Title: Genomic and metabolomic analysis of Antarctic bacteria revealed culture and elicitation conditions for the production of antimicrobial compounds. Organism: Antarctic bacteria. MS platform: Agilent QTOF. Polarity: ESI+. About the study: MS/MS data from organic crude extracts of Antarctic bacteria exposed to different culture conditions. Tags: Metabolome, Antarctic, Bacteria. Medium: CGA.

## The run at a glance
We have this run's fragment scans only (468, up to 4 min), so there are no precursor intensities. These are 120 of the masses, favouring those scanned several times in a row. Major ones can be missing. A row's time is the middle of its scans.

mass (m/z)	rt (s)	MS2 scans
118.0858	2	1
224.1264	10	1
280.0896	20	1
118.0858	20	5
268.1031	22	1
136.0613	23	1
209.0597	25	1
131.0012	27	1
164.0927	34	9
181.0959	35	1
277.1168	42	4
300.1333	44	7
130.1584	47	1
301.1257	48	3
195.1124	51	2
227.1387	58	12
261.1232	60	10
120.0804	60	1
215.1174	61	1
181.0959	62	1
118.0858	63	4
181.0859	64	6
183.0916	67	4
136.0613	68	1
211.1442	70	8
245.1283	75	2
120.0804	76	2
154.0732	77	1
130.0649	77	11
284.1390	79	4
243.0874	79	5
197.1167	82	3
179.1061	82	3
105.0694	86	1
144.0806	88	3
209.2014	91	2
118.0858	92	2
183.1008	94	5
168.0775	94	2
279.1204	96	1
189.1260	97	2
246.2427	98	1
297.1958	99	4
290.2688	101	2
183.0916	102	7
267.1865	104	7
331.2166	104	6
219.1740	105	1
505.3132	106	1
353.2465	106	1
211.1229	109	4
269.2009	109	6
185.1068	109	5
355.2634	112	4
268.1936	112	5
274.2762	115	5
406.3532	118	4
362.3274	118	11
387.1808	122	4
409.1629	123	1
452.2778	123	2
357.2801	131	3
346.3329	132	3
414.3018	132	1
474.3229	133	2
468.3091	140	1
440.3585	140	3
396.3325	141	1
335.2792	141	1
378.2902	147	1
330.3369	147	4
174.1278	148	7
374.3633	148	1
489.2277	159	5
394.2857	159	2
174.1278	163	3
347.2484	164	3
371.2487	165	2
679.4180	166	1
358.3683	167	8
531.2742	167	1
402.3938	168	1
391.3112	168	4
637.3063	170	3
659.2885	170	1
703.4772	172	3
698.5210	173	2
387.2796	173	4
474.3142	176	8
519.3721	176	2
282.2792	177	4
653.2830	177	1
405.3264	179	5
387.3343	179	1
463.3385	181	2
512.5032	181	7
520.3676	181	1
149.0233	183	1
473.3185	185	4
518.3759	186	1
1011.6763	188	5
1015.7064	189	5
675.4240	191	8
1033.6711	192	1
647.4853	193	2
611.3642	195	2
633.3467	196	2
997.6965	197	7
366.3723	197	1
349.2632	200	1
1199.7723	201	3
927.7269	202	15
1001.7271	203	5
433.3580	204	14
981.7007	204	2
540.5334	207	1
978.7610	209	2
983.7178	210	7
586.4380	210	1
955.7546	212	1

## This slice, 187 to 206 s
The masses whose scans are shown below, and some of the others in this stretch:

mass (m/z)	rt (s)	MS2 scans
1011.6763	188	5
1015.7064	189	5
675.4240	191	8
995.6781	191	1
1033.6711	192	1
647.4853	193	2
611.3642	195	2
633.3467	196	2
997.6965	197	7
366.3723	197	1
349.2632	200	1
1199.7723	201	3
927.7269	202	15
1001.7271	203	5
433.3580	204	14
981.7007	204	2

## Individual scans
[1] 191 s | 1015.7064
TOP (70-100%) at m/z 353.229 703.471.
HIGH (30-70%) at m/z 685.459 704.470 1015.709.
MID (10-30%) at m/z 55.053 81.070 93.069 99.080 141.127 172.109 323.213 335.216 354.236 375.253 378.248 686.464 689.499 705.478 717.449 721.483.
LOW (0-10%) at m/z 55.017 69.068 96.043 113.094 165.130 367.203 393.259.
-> Best ion formula, uncertain: C57H100NaO13+. Estimated probability 0.52.
Fragment ions: 55.017: C3H3O+; 55.053: C4H7+; 81.070: C6H9+; 99.080: C6H11O+; 141.127: C9H17O+; 335.216: C18H32NaO4+; 1015.709: C57H100NaO13+ precursor

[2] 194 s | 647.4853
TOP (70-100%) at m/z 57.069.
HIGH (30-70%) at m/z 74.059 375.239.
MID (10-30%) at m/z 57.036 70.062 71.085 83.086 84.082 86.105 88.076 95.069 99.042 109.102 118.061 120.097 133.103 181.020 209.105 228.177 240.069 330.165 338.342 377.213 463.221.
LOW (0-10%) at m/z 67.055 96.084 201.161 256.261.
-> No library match. No formula scored well. Low-mass fragments fit 109.102 C8H13+, 88.076 C4H10NO+, 84.082 C5H10N+, 83.086 C6H11+, 74.059 C3H8NO+, 71.085 C5H11+, 67.055 C5H7+, 57.069 C4H9+. Often a marker: 84.082 (lysine or pipecolate immonium); isomers are possible.

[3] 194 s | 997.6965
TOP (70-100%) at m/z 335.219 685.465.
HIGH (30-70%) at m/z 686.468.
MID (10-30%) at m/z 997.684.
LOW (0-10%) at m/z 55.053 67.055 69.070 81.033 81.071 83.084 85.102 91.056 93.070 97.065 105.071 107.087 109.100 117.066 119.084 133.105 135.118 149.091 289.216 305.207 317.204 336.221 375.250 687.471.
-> Best ion formula, uncertain: C57H98NaO12+.
Fragment ions: 55.053: C4H7+; 67.055: C5H7+; 69.070: C5H9+; 81.071: C6H9+; 97.065: C6H9O+; 105.071: C8H9+; 109.100: C8H13+; 997.684: C57H98NaO12+ precursor

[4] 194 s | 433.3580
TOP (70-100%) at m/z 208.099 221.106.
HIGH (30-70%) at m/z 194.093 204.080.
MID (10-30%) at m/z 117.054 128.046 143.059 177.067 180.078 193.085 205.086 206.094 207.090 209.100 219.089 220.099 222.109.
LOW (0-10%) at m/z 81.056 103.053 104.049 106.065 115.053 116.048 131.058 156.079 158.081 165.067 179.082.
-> C30H45N2+; most likely C30H44N2 as [M+H]+. No structure assigned. Estimated probability 0.87.
Fragment ions: 103.053: C8H7+; 104.049: C7H6N+; 106.065: C7H8N+; 115.053: C9H7+; 116.048: C8H6N+; 143.059: C9H7N2+; 156.079: C11H10N+; 204.080: C15H10N+; 206.094: C15H12N+; 207.090: C14H11N2+; 221.106: C15H13N2+

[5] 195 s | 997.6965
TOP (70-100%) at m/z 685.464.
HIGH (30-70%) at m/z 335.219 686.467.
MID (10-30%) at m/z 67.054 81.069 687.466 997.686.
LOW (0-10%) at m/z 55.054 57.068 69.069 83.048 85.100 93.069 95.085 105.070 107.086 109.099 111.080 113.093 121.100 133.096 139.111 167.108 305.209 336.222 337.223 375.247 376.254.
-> Best ion formula, uncertain: C57H98NaO12+.
Fragment ions: 55.054: C4H7+; 67.054: C5H7+; 69.069: C5H9+; 85.100: C6H13+; 93.069: C7H9+; 95.085: C7H11+; 105.070: C8H9+; 107.086: C8H11+; 111.080: C7H11O+; 139.111: C9H15O+; 375.247: C21H36NaO4+; 997.686: C57H98NaO12+ precursor

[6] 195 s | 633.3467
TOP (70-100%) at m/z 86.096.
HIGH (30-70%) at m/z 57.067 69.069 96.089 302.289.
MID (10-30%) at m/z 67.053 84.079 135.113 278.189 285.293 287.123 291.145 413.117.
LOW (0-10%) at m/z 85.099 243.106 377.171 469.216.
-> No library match. No formula scored well. Low-mass fragments fit 86.096 C5H12N+, 84.079 C5H10N+, 69.069 C5H9+. Often a marker: 86.096 (leucine or isoleucine immonium); isomers are possible.

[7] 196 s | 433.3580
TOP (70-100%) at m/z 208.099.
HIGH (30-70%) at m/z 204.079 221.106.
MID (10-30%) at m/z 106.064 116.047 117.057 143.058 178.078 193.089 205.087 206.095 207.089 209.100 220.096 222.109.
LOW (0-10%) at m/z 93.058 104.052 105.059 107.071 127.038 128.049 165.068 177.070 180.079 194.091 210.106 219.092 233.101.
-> C30H45N2+; most likely C30H44N2 as [M+H]+. No structure assigned. Estimated probability 0.88.
Fragment ions: 106.064: C7H8N+; 128.049: C9H6N+; 165.068: C13H9+; 177.070: C14H9+; 180.079: C13H10N+; 204.079: C15H10N+; 206.095: C15H12N+; 207.089: C14H11N2+; 221.106: C15H13N2+

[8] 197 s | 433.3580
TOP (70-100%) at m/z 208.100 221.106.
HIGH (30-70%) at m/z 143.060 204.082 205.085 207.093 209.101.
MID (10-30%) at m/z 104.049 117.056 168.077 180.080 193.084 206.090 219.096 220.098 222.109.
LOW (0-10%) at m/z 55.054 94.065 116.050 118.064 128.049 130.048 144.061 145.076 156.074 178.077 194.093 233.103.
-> C30H45N2+; most likely C30H44N2 as [M+H]+. No structure assigned. Estimated probability 0.87.
Fragment ions: 55.054: C4H7+; 94.065: C6H8N+; 104.049: C7H6N+; 116.050: C8H6N+; 118.064: C8H8N+; 128.049: C9H6N+; 143.060: C9H7N2+; 145.076: C9H9N2+; 180.080: C13H10N+; 204.082: C15H10N+; 207.093: C14H11N2+; 221.106: C15H13N2+

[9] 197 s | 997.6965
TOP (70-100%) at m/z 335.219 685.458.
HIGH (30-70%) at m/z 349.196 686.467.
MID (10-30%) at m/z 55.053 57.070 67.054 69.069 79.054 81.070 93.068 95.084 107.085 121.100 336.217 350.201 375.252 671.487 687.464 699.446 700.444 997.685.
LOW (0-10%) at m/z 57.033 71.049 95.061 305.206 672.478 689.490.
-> Best ion formula, uncertain: C57H98NaO12+.
Fragment ions: 55.053: C4H7+; 57.033: C3H5O+; 57.070: C4H9+; 67.054: C5H7+; 69.069: C5H9+; 71.049: C4H7O+; 79.054: C6H7+; 81.070: C6H9+; 107.085: C8H11+; 121.100: C9H13+; 305.206: C17H30NaO3+; 685.458: C39H66NaO8+; 997.685: C57H98NaO12+ precursor

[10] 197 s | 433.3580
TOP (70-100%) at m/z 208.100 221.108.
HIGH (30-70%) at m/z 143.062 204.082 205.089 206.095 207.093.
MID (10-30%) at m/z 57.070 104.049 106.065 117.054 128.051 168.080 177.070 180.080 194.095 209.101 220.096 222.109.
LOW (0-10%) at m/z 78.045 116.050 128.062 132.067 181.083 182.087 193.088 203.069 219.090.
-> C30H45N2+; most likely C30H44N2 as [M+H]+. No structure assigned. Estimated probability 0.88.
Fragment ions: 57.070: C4H9+; 104.049: C7H6N+; 106.065: C7H8N+; 116.050: C8H6N+; 128.051: C9H6N+; 168.080: C12H10N+; 177.070: C14H9+; 180.080: C13H10N+; 194.095: C14H12N+; 206.095: C15H12N+; 221.108: C15H13N2+

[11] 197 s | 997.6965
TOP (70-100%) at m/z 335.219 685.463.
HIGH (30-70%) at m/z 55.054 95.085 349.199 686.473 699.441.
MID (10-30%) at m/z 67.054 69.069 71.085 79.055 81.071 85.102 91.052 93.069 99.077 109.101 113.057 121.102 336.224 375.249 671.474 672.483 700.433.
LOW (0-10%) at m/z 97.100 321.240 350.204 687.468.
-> C57H98NaO12+; most likely C57H98O12 as [M+Na]+. No structure assigned. Estimated probability 0.94. Likely class: Glycerolipids.
Fragment ions: 55.054: C4H7+; 67.054: C5H7+; 69.069: C5H9+; 71.085: C5H11+; 79.055: C6H7+; 81.071: C6H9+; 85.102: C6H13+; 93.069: C7H9+; 95.085: C7H11+; 97.100: C7H13+; 109.101: C8H13+; 113.057: C4H10NaO2+; 121.102: C9H13+

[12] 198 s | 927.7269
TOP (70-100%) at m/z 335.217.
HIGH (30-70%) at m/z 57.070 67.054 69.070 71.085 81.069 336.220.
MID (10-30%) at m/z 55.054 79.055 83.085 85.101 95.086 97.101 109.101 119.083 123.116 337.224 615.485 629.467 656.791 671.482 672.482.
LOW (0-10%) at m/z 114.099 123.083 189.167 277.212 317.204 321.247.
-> Best ion formula, uncertain: C55H100NaO9+.
Fragment ions: 55.054: C4H7+; 57.070: C4H9+; 67.054: C5H7+; 69.070: C5H9+; 71.085: C5H11+; 79.055: C6H7+; 81.069: C6H9+; 83.085: C6H11+; 85.101: C6H13+; 95.086: C7H11+; 97.101: C7H13+; 109.101: C8H13+; 123.116: C9H15+; 277.212: C16H30NaO2+; 629.467: C37H66NaO6+; 671.482: C39H68NaO7+

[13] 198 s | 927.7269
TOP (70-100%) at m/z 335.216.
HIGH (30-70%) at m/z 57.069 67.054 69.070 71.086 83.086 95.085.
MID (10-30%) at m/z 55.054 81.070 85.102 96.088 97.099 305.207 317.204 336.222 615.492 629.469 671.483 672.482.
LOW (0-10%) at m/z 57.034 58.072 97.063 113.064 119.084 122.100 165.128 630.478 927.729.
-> Best ion formula, uncertain: C55H100NaO9+.
Fragment ions: 55.054: C4H7+; 57.034: C3H5O+; 57.069: C4H9+; 67.054: C5H7+; 69.070: C5H9+; 71.086: C5H11+; 81.070: C6H9+; 83.086: C6H11+; 85.102: C6H13+; 95.085: C7H11+; 97.063: C4H10NaO+; 97.099: C7H13+; 165.128: C11H17O+; 305.207: C17H30NaO3+; 317.204: C18H30NaO3+; 335.216: C18H32NaO4+; 671.483: C39H68NaO7+; 927.729: C55H100NaO9+ precursor

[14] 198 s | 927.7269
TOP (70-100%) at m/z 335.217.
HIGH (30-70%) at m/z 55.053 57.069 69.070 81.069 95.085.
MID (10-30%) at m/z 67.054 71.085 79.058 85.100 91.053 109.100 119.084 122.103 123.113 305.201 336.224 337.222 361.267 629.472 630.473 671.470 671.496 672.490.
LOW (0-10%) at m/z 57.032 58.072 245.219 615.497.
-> Best ion formula, uncertain: C55H100NaO9+.
Fragment ions: 55.053: C4H7+; 57.032: C3H5O+; 57.069: C4H9+; 67.054: C5H7+; 69.070: C5H9+; 71.085: C5H11+; 85.100: C6H13+; 95.085: C7H11+; 109.100: C8H13+; 361.267: C21H38NaO3+

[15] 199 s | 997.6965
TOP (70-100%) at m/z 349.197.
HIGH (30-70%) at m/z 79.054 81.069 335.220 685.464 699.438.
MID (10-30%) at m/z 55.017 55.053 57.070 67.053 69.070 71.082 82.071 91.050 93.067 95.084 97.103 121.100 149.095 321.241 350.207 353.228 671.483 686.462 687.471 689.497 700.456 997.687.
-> Best ion formula, uncertain: C57H98NaO12+. A better scan would help confirm this. Estimated probability 0.71.
Fragment ions: 55.053: C4H7+; 57.070: C4H9+; 67.053: C5H7+; 69.070: C5H9+; 79.054: C6H7+; 997.687: C57H98NaO12+ precursor

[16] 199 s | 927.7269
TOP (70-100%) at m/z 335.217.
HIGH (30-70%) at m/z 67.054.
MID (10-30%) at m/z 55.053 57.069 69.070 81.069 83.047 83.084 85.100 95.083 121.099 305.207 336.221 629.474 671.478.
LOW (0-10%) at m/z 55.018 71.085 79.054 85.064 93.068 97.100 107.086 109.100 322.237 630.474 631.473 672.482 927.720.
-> Best ion formula, uncertain: C55H100NaO9+.
Fragment ions: 55.018: C3H3O+; 55.053: C4H7+; 57.069: C4H9+; 67.054: C5H7+; 69.070: C5H9+; 71.085: C5H11+; 79.054: C6H7+; 83.047: C3H8NaO+; 83.084: C6H11+; 85.064: C5H9O+; 85.100: C6H13+; 97.100: C7H13+; 107.086: C8H11+; 335.217: C18H32NaO4+; 671.478: C39H68NaO7+; 927.720: C55H100NaO9+ precursor

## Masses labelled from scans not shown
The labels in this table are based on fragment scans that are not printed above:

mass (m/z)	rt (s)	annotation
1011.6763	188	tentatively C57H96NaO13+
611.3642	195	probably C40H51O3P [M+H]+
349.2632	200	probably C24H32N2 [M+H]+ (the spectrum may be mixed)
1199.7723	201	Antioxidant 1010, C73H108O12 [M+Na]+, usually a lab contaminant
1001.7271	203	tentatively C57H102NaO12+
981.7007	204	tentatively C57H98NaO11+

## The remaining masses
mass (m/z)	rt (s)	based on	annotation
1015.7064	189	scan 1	tentatively C57H100NaO13+
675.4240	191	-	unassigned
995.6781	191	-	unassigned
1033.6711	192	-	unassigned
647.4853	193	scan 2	unassigned
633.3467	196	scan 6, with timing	probably [M+Na]+ of the molecule that gives 611.3642 (C40H51O3P)
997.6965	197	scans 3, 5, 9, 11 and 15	probably C57H98O12 [M+Na]+
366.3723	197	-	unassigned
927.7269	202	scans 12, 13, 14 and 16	tentatively C55H100NaO9+
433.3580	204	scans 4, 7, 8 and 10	probably C30H44N2 [M+H]+

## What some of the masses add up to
- At 195 s, 2 masses probably come from one molecule, C40H51O3P: 611.3642 [M+H]+ and 633.3467 [M+Na]+.